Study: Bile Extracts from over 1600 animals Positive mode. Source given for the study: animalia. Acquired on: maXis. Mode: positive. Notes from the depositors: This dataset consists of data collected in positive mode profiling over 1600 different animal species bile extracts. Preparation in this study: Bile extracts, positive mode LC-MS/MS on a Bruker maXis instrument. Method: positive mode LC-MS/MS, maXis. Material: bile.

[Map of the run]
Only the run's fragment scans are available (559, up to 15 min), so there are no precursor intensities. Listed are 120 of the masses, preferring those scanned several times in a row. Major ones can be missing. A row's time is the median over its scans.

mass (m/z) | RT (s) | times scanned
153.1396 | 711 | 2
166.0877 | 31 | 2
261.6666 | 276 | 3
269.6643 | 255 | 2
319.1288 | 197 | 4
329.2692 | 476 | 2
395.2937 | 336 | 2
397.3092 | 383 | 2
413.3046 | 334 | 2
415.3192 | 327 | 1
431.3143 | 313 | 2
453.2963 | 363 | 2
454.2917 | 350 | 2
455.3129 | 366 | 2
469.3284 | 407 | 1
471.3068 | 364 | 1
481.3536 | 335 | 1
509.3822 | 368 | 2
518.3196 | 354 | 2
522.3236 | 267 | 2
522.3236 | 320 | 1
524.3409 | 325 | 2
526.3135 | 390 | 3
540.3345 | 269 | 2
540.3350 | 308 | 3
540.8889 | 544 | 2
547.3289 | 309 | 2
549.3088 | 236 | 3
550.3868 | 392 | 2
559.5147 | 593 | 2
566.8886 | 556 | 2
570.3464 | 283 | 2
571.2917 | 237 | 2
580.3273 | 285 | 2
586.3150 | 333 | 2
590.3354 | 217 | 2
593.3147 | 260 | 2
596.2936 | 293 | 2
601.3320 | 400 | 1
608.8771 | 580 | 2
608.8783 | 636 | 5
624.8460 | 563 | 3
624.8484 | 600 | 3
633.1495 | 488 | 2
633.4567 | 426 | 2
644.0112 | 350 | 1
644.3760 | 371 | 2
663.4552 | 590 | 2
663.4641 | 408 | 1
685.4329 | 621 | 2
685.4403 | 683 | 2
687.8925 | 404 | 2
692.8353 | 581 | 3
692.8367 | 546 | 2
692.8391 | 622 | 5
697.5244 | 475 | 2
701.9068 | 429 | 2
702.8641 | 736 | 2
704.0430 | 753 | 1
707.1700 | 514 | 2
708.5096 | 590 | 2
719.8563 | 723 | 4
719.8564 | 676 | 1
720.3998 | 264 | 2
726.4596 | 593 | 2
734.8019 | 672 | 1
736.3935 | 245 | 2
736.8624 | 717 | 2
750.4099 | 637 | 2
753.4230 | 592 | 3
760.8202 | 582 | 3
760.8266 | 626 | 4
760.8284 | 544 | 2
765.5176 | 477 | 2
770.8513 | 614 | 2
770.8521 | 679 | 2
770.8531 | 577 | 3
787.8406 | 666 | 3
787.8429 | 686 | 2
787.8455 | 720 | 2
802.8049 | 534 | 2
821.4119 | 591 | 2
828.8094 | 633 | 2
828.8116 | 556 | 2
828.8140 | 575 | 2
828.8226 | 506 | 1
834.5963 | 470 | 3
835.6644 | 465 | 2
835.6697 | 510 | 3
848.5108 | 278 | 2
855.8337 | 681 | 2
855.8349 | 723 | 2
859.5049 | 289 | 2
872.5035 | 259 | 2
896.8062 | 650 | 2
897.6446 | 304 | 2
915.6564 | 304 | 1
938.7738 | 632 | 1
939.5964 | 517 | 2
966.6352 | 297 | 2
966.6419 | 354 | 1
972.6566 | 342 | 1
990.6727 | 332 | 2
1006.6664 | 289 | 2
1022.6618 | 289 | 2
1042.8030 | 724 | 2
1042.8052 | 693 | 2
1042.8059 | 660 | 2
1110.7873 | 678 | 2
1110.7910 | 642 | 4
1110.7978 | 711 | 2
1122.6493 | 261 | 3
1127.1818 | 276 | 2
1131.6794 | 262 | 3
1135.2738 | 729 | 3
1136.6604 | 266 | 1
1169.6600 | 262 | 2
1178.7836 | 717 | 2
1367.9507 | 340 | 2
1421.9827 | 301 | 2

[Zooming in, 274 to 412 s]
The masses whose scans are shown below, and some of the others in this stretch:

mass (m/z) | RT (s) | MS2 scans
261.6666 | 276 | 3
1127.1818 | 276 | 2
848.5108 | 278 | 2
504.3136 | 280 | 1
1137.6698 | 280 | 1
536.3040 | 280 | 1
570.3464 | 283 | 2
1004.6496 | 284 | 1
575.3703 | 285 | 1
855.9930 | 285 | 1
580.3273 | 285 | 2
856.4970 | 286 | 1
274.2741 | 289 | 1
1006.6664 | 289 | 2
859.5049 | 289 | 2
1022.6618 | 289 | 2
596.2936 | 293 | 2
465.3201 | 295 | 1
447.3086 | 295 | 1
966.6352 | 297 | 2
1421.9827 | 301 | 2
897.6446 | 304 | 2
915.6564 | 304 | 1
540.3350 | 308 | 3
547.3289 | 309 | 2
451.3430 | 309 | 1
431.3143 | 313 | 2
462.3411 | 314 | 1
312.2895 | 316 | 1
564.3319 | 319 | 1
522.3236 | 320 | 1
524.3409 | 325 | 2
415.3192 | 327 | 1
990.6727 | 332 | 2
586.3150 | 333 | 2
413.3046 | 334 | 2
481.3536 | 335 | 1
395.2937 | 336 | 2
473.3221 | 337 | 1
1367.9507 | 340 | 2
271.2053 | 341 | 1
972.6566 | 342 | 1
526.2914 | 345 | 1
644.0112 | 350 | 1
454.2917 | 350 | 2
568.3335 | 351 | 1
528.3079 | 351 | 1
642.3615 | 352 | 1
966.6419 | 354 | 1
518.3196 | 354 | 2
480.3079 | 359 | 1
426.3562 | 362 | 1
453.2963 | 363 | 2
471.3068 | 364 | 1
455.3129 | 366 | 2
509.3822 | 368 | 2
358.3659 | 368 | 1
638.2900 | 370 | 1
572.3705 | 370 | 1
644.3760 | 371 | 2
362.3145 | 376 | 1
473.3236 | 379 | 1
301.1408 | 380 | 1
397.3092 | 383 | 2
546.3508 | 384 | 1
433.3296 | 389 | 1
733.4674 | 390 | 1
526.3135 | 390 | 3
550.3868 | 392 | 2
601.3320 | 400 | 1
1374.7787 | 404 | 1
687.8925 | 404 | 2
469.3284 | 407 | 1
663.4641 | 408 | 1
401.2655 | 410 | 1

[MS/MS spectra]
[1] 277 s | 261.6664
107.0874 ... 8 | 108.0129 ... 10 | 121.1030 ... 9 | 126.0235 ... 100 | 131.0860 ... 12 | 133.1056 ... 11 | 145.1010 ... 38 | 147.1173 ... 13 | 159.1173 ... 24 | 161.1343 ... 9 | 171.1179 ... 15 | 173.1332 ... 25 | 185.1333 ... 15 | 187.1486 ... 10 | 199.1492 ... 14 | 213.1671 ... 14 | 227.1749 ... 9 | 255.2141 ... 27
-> Formula: undetermined. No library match.

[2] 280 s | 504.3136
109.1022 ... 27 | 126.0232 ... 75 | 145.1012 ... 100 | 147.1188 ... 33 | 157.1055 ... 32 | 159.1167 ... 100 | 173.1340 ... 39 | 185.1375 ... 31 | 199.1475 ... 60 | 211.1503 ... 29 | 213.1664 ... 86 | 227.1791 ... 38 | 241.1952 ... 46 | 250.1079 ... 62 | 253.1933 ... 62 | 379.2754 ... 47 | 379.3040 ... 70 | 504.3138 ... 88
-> The ion is best explained as C29H46NO4S+.
Peak assignments:
- m/z 109.1022 C8H13+
- m/z 126.0232 C2H8NO3S+
- m/z 145.1012 C11H13+
- m/z 147.1188 C8H19S+
- m/z 157.1055 C9H17S+
- m/z 159.1167 C12H15+
- m/z 173.1340 C10H21S+
- m/z 199.1475 C15H19+
- m/z 211.1503 C13H23S+
- m/z 213.1664 C13H25S+
- m/z 227.1791 C17H23+
- m/z 241.1952 C18H25+
- m/z 253.1933 C19H25+
- m/z 379.3040 C24H43OS+
- m/z 504.3138 precursor

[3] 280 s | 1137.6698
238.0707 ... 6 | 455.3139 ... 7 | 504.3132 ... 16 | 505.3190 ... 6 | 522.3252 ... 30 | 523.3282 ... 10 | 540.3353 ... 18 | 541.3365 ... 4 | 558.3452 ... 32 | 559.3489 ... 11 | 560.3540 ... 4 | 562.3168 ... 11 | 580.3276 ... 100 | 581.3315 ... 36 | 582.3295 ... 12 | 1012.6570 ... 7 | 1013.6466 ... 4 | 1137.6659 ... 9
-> Ion formula probably C58H102N2NaO14S2+. Some main peaks are unassigned, so the spectrum may be mixed.

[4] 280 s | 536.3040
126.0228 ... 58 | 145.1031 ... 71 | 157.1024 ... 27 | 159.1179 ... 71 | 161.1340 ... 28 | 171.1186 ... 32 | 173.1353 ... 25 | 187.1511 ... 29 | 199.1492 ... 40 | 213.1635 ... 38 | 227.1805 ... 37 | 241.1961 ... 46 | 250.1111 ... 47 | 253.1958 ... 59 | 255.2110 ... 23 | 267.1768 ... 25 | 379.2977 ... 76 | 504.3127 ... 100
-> Candidate ion formulas, none certain: C29H46NO6S+ 0.48. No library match. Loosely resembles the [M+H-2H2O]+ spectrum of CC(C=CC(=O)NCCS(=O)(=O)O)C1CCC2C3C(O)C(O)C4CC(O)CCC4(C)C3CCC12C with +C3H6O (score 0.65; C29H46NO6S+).

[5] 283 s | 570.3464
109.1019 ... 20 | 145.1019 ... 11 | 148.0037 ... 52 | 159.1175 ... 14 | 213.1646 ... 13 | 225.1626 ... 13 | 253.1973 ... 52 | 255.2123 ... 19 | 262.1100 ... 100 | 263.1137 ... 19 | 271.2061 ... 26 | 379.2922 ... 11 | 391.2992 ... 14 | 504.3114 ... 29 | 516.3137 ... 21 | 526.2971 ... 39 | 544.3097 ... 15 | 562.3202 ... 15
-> Ion formula probably C30H52NO7S+. Class: Steroids and steroid derivatives. A better scan would help confirm this.
Peak assignments:
- m/z 109.1019 C8H13+
- m/z 145.1019 C11H13+
- m/z 159.1175 C12H15+
- m/z 213.1646 C16H21+
- m/z 225.1626 C17H21+
- m/z 253.1973 C16H29S+
- m/z 262.1100 C11H20NO4S+
- m/z 504.3114 C29H46NO4S+
- m/z 516.3137 C30H46NO4S+ (loss of 3 H2O)

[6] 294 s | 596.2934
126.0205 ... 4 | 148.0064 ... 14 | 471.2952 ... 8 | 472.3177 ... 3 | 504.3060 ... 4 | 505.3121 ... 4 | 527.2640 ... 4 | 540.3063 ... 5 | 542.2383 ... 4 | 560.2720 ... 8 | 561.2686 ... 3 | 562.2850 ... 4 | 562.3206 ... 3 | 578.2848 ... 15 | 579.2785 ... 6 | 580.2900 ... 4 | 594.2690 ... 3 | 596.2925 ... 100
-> Level 4: C30H39FN7O3P | [M+H]+.
Peak assignments:
- m/z 542.2383 C26H34FN7O3P+ (loss of C4H6)
- m/z 561.2686 C30H38N6O3P+ (loss of H2FN)
- m/z 596.2925 precursor

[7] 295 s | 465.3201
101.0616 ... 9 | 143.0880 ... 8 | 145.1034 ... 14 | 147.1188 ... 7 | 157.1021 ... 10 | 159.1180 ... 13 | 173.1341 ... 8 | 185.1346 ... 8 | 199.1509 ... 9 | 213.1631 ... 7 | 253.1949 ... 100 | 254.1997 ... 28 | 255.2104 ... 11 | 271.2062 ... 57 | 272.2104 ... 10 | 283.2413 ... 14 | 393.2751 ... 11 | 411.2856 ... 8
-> Ion formula probably C27H45O6+.
Peak assignments:
- m/z 157.1021 C12H13+
- m/z 159.1180 C12H15+
- m/z 213.1631 C16H21+
- m/z 253.1949 C19H25+
- m/z 255.2104 C19H27+
- m/z 271.2062 C19H27O+
- m/z 283.2413 C21H31+
- m/z 393.2751 C27H37O2+
- m/z 411.2856 C27H39O3+ (loss of 3 H2O)

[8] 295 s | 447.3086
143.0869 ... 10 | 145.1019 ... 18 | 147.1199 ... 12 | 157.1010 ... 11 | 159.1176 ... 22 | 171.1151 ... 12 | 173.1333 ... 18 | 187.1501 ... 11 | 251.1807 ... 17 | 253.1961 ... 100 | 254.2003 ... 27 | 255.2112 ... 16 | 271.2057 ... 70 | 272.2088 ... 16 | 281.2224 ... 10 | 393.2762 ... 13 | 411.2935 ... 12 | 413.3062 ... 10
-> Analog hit: Anhydroscymnol | CC(CCC1OCC1CO)C1CCC2C3C(O)CC4CC(O)CCC4(C)C3CC(O)C12C | [M+H-H2O]+ | delta +13.9793 | +O -H2. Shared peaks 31, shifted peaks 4. Ion formula C27H43O5+. Treat the relationship as a lead only.
Peak assignments:
- m/z 143.0869 C11H11+
- m/z 145.1019 C11H13+
- m/z 157.1010 C12H13+
- m/z 159.1176 C12H15+
- m/z 171.1151 C13H15+
- m/z 173.1333 C13H17+
- m/z 253.1961 C19H25+
- m/z 255.2112 C19H27+
- m/z 271.2057 C19H27O+
- m/z 393.2762 C27H37O2+ (loss of 3 H2O)

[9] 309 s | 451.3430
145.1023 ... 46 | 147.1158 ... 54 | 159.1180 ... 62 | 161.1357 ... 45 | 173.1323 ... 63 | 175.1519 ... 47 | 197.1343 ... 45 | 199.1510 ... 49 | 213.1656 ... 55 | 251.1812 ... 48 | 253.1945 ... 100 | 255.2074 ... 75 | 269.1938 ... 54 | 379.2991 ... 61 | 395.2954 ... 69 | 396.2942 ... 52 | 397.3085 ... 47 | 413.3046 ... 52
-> The ion is C27H47O5+.

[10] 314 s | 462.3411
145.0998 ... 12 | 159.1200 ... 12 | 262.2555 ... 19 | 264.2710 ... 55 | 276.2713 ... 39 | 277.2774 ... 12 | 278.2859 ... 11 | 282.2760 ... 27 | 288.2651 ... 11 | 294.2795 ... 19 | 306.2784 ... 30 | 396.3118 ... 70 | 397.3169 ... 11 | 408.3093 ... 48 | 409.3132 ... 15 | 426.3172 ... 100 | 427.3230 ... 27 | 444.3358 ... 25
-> Likely formula C24H47NO7 ([M+H]+, ion C24H48NO7+).
Peak assignments:
- m/z 145.0998 C11H13+
- m/z 278.2859 C19H36N+
- m/z 282.2760 C18H36NO+
- m/z 294.2795 C19H36NO+
- m/z 396.3118 C23H42NO4+
- m/z 408.3093 C24H42NO4+ (loss of 3 H2O)
- m/z 426.3172 C24H44NO5+ (loss of 2 H2O)
Candidates for C24H47NO7 [M+H]+, with the chance of each:
- 0.07 CCCCCCCCCCCCCC=CC(O)C(CO)NC(C=O)C(O)C(O)C(O)CO (in silico)
- 0.05 CCCCCCCC(CCCCCC=CC(O)C(N)CO)C1OC(CO)C(O)C(O)C1O
- 0.04 CCCCCCCCCCCCCC=CC(O)(C(N)CO)C1OC(CO)C(O)C(O)C1O
- 0.84 not listed

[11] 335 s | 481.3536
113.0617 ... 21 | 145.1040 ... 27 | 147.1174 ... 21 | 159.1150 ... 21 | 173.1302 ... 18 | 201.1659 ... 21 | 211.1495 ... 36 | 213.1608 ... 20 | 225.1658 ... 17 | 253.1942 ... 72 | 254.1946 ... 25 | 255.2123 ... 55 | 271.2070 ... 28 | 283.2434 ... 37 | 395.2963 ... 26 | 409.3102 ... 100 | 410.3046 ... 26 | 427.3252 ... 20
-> Likely formula C28H48O6 ([M+H]+, ion C28H49O6+). Class: Steroids and steroid derivatives.
Peak assignments:
- m/z 147.1174 C11H15+
- m/z 211.1495 C16H19+
- m/z 253.1942 C19H25+
- m/z 255.2123 C19H27+
- m/z 395.2963 C27H39O2+
- m/z 409.3102 C28H41O2+
Candidates for C28H48O6 [M+H]+, with the chance of each:
- 0.47 COC(=O)C(C)CCC(O)C(C)C1CCC2C3C(O)CC4CC(O)CCC4(C)C3CC(O)C12C
- 0.05 CC(CCC(C)(O)C(C)C(=O)O)C1CCC2C3C(O)CC4CC(O)CCC4(C)C3CC(O)C12C
- 0.48 not listed

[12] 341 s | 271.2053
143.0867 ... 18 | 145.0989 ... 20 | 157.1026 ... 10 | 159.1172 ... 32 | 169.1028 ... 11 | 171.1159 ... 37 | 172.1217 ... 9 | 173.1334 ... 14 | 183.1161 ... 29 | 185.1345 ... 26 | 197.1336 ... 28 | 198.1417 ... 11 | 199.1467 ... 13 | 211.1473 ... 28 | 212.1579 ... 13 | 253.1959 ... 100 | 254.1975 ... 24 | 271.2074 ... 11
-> The ion is C19H27O+.
Peak assignments:
- m/z 143.0867 C11H11+
- m/z 159.1172 C12H15+
- m/z 171.1159 C13H15+
- m/z 173.1334 C13H17+ (loss of C6H10O)
- m/z 183.1161 C14H15+ (loss of C5H12O)
- m/z 197.1336 C15H17+ (loss of C4H10O)
- m/z 199.1467 C15H19+ (loss of C4H8O)
- m/z 211.1473 C16H19+ (loss of C3H8O)
- m/z 253.1959 C19H25+ (loss of H2O)
- m/z 271.2074 precursor

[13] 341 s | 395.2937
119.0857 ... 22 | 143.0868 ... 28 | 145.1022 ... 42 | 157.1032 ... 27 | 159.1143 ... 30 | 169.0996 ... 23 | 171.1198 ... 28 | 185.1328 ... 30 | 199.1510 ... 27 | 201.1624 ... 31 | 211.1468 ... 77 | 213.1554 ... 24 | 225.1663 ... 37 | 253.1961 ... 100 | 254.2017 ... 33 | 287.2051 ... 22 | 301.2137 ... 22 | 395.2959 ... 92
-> Ion formula probably C27H39O2+.
Peak assignments:
- m/z 119.0857 C9H11+
- m/z 143.0868 C11H11+
- m/z 145.1022 C11H13+
- m/z 169.0996 C13H13+
- m/z 185.1328 C14H17+
- m/z 201.1624 C15H21+
- m/z 211.1468 C16H19+
- m/z 253.1961 C19H25+
- m/z 301.2137 C20H29O2+ (loss of C7H10)
- m/z 395.2959 precursor

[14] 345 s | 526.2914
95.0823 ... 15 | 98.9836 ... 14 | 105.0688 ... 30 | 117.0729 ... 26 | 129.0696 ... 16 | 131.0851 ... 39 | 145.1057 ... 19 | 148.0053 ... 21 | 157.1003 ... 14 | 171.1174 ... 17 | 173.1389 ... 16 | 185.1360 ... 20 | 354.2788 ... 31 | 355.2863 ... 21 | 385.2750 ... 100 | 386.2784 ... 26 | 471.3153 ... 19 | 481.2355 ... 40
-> Ion formula probably C27H45NO7P+. Class: Glycerophospholipids.
Peak assignments:
- m/z 98.9836 H4O4P+
- m/z 105.0688 C8H9+
- m/z 129.0696 C10H9+
- m/z 131.0851 C10H11+
- m/z 157.1003 C12H13+
- m/z 171.1174 C13H15+
- m/z 385.2750 C25H37O3+
- m/z 481.2355 C25H38O7P+ (loss of C2H7N)

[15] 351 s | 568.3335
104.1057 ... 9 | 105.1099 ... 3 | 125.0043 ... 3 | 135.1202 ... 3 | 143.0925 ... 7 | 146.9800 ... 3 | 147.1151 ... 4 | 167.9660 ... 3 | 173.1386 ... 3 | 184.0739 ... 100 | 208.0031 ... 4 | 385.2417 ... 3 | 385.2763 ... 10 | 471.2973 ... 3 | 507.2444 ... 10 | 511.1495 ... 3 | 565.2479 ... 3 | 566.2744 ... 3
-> Probably LPC 22:6, C30H50NO7P, as [M+H]+. A better scan would help confirm this.
Peak assignments:
- m/z 104.1057 C5H14NO+

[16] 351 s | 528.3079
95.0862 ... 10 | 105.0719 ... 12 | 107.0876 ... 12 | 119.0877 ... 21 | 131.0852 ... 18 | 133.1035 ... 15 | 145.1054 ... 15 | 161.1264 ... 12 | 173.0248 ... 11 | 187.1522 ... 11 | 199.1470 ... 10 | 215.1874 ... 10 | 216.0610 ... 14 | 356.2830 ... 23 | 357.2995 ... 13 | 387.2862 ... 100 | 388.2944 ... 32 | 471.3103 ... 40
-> Ion formula probably C27H47NO7P+. Class: Glycerophospholipids.
Peak assignments:
- m/z 95.0862 C7H11+
- m/z 131.0852 C10H11+
- m/z 199.1470 C15H19+
- m/z 216.0610 C5H15NO6P+
- m/z 357.2995 C21H41O4+
- m/z 387.2862 C25H39O3+
- m/z 388.2944 C21H43NO3P+

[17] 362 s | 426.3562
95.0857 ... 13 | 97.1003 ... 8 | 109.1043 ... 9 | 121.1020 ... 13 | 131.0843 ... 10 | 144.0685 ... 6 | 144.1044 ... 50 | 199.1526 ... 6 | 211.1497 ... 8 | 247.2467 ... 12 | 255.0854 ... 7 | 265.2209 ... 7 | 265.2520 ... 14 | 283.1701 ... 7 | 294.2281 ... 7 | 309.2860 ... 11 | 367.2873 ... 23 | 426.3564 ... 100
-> Ion formula probably C25H48NO4+.

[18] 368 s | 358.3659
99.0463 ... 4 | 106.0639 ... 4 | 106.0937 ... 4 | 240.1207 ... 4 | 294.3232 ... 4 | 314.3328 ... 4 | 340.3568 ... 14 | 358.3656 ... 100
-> The ion is C22H48NO2+. A better scan would help confirm this.

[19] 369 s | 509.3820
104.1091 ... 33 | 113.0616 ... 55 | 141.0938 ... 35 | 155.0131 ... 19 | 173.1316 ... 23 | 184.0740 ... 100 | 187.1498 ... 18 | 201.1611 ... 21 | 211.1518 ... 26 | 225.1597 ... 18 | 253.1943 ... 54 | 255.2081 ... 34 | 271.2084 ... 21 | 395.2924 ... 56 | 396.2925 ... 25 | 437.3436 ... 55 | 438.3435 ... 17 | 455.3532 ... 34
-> Precursor loses 3 H2O to 455.3532. Formula: undetermined. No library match.

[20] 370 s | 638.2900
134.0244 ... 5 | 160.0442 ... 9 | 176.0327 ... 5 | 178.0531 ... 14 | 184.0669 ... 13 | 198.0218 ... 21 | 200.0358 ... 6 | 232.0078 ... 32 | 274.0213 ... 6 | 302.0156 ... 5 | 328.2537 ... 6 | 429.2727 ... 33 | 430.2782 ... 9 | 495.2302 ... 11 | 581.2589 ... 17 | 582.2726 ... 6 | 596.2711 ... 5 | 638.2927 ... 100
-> Formula: undetermined. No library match.

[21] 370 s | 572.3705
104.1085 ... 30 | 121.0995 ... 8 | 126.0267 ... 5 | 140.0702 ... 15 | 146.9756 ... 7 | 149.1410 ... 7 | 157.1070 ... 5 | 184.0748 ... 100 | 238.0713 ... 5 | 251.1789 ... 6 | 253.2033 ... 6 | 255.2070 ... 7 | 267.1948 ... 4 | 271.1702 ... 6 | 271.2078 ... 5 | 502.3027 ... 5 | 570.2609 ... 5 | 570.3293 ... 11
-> Likely formula C30H54NO7P ([M+H]+, ion C30H55NO7P+). Class: Glycerophospholipids.
Peak assignments:
- m/z 121.0995 C9H13+
- m/z 140.0702 C7H10NO2+
- m/z 267.1948 C16H27O3+
- m/z 271.1702 C18H23O2+
- m/z 271.2078 C19H27O+

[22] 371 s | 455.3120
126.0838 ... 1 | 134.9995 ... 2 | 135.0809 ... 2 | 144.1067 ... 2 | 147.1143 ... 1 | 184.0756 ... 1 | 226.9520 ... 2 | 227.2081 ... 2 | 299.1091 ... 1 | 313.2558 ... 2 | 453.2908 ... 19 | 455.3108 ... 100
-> The ion is C27H44NaO4+. This ion alone may not settle the call.

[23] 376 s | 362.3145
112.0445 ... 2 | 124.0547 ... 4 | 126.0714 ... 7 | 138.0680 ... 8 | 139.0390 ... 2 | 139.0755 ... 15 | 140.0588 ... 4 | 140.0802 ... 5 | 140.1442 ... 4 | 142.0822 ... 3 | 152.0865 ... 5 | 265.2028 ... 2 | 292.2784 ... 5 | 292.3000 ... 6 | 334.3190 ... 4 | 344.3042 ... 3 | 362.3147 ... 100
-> Ion formula probably C20H41N3NaO+. This ion alone may not settle the call.

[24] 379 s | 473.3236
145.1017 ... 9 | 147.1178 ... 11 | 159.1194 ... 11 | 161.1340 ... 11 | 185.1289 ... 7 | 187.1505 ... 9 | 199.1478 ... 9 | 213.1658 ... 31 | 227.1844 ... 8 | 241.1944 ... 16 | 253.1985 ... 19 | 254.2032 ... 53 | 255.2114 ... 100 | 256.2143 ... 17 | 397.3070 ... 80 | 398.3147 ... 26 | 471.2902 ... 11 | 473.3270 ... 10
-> Likely trihydroxycholestanoic acid, CC(CCCC(C)C1CCC2C3C(O)CC4CC(O)CCC4(C)C3CC(O)C12C)C(=O)O or a close isomer (C27H46O5, [M+Na]+). Class: Steroids and steroid derivatives.
Peak assignments:
- m/z 145.1017 C11H13+
- m/z 147.1178 C11H15+
- m/z 199.1478 C15H19+
- m/z 255.2114 C19H27+
- m/z 473.3270 precursor
Candidates for C27H46O5 [M+Na]+, with the chance of each:
- 0.24 trihydroxycholestanoic acid, CC(CCCC(C)C1CCC2C3C(O)CC4CC(O)CCC4(C)C3CC(O)C12C)C(=O)O
- 0.12 CC(CCCC(C)C1C(O)CC2C3C(O)CC4CC(O)CCC4(C)C3CCC21C)C(=O)O
- 0.64 not listed

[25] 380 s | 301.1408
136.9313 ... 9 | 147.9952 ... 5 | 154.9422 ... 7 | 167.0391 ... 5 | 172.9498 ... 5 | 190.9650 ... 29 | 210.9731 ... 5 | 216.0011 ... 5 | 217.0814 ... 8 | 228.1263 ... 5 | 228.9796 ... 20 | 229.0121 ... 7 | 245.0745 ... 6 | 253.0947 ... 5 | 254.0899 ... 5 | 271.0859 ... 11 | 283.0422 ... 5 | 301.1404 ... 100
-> Ion formula probably C16H22NaO4+. A better scan would help confirm this.

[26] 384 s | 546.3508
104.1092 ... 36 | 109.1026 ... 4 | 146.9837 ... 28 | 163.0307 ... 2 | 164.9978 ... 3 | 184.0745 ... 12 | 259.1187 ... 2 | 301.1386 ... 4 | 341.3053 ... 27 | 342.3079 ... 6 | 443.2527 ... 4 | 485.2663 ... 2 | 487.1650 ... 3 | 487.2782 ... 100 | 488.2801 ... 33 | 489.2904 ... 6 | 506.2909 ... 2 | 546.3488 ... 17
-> A weak lead: LPC 18:0, C26H54NO7P, [M+Na]+.
Peak assignments:
- m/z 146.9837 C4H4O4P+
- m/z 301.1386 C11H26O7P+
- m/z 341.3053 C21H41O3+
- m/z 487.2782 C23H45NaO7P+ (loss of C3H9N)
- m/z 489.2904 C23H47NaO7P+ (loss of C3H7N)
- m/z 546.3488 precursor

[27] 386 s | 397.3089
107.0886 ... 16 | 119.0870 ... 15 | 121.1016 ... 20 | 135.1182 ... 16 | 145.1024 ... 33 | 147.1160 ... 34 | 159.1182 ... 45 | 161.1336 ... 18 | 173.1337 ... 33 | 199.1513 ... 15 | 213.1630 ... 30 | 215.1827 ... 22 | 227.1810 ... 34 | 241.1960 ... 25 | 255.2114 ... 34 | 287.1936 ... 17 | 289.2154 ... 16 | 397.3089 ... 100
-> The ion is C27H41O2+. Class: Steroids and steroid derivatives.
Peak assignments:
- m/z 121.1016 C9H13+
- m/z 135.1182 C10H15+
- m/z 145.1024 C11H13+
- m/z 147.1160 C11H15+
- m/z 161.1336 C12H17+
- m/z 173.1337 C13H17+
- m/z 213.1630 C16H21+
- m/z 227.1810 C17H23+
- m/z 241.1960 C18H25+
- m/z 255.2114 C19H27+
- m/z 289.2154 C19H29O2+
- m/z 397.3089 precursor

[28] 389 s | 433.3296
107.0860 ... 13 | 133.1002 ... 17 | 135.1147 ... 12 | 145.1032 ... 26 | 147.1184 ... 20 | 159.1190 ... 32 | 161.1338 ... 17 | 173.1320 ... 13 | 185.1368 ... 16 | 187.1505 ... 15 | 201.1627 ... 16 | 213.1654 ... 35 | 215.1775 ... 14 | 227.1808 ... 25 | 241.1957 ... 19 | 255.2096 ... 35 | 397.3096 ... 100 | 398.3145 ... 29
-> trihydroxycholestanoic acid, C27H46O5, [M+H-H2O]+, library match (level 2). SMILES CC(CCCC(C)C1CCC2C3C(O)CC4CC(O)CCC4(C)C3CC(O)C12C)C(=O)O. Class: Lipids and lipid-like molecules > Steroids and steroid derivatives.
Peak assignments:
- m/z 107.0860 C8H11+
- m/z 133.1002 C10H13+
- m/z 161.1338 C12H17+
- m/z 173.1320 C13H17+
- m/z 201.1627 C15H21+
- m/z 213.1654 C16H21+
- m/z 215.1775 C16H23+
- m/z 227.1808 C17H23+
- m/z 241.1957 C18H25+
- m/z 255.2096 C19H27+
- m/z 397.3096 C27H41O2+ (loss of 2 H2O)

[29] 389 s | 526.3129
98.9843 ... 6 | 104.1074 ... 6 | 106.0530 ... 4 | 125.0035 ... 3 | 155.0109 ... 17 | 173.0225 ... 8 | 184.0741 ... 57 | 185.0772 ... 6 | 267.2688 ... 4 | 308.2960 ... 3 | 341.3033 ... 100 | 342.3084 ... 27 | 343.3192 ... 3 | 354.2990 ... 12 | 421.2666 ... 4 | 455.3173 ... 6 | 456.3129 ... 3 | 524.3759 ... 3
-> A weak lead: LPS 18:0, C24H48NO9P, [M+H]+.
Peak assignments:
- m/z 98.9843 H4O4P+
- m/z 104.1074 C5H14NO+
- m/z 155.0109 C3H8O5P+
- m/z 341.3033 C21H41O3+
- m/z 354.2990 C21H40NO3+

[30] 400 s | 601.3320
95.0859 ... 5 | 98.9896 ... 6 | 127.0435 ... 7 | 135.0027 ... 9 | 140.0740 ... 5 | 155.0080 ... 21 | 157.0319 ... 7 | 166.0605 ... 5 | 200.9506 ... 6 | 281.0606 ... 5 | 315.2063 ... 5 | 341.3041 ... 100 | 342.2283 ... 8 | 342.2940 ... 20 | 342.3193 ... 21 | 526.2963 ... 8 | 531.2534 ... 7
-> A weak lead: LPI 18:0, C27H53O12P, [M+H]+.
Peak assignments:
- m/z 95.0859 C7H11+
- m/z 315.2063 C17H32O3P+
- m/z 341.3041 C21H41O3+
- m/z 531.2534 C22H44O12P+ (loss of C5H10)

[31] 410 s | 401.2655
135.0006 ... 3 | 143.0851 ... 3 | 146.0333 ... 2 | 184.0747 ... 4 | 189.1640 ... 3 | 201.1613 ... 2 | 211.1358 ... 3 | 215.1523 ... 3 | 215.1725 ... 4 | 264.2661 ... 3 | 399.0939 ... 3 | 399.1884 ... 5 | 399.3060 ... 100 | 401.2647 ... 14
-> Ion formula probably C23H38NaO4+. A better scan would help confirm this. Some main peaks are unassigned, so the spectrum may be mixed.

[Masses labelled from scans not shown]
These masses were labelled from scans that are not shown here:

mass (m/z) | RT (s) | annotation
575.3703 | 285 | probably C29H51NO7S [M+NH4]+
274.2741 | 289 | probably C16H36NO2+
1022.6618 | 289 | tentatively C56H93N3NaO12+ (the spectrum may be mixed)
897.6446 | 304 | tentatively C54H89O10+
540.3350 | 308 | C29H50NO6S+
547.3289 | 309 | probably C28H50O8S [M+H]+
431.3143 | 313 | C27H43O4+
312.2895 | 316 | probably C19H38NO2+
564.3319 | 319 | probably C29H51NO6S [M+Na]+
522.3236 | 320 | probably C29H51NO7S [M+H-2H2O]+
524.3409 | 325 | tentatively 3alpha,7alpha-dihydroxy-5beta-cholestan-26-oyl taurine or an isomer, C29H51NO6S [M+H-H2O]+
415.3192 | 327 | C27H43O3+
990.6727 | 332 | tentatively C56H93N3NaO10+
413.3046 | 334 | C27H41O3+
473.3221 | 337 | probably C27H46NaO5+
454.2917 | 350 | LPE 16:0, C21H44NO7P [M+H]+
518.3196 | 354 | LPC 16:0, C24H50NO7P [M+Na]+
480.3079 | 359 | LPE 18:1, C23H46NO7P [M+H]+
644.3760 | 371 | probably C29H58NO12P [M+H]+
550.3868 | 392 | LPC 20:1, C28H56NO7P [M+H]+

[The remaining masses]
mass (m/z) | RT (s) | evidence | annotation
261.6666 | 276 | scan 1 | unknown
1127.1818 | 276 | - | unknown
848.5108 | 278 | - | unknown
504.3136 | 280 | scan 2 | C29H46NO4S+
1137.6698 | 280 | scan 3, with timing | probably [2M+Na]+ of the molecule that gives 575.3703 (C29H51NO7S)
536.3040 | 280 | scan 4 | unknown
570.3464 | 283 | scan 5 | tentatively C30H52NO7S+
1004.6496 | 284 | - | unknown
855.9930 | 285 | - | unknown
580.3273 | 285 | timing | probably [M+Na]+ of the molecule that gives 575.3703 (C29H51NO7S)
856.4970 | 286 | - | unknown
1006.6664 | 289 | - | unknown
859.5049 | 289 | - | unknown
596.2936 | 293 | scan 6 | probably C30H39FN7O3P [M+H]+
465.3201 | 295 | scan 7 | tentatively C27H45O6+
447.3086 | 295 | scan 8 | C27H43O5+
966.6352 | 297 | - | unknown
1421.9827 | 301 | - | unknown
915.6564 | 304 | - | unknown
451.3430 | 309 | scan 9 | probably C27H47O5+
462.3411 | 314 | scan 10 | probably C24H47NO7 [M+H]+
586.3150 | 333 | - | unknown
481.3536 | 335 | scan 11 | probably C28H48O6 [M+H]+
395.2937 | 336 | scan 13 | tentatively C27H39O2+
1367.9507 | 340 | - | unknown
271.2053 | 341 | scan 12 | C19H27O+
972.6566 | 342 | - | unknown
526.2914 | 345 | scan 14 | tentatively C27H45NO7P+
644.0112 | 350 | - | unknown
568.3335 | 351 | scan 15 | likely LPC 22:6, C30H50NO7P [M+H]+
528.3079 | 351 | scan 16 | tentatively C27H47NO7P+
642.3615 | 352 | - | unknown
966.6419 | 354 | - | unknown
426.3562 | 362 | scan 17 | tentatively C25H48NO4+
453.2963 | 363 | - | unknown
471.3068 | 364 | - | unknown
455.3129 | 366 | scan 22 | probably C27H44NaO4+
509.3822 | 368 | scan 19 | unknown
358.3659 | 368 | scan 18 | probably C22H48NO2+
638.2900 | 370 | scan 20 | unknown
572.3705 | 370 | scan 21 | probably C30H54NO7P [M+H]+
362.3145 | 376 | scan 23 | tentatively C20H41N3NaO+
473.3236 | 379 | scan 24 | likely trihydroxycholestanoic acid or an isomer, C27H46O5 [M+Na]+
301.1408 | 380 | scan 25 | tentatively C16H22NaO4+
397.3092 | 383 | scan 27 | C27H41O2+
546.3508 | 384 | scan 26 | tentatively LPC 18:0, C26H54NO7P [M+Na]+
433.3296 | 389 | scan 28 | putatively trihydroxycholestanoic acid, C27H46O5 [M+H-H2O]+
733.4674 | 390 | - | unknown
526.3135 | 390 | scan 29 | tentatively LPS 18:0, C24H48NO9P [M+H]+
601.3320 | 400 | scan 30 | tentatively LPI 18:0, C27H53O12P [M+H]+
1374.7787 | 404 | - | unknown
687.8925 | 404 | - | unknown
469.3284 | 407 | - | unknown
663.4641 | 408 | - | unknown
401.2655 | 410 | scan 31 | tentatively C23H38NaO4+ (the spectrum may be mixed)

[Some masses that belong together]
- At 285 s, 3 masses probably come from one molecule, C29H51NO7S: 575.3703 [M+NH4]+, 580.3273 [M+Na]+ and 1137.6698 [2M+Na]+.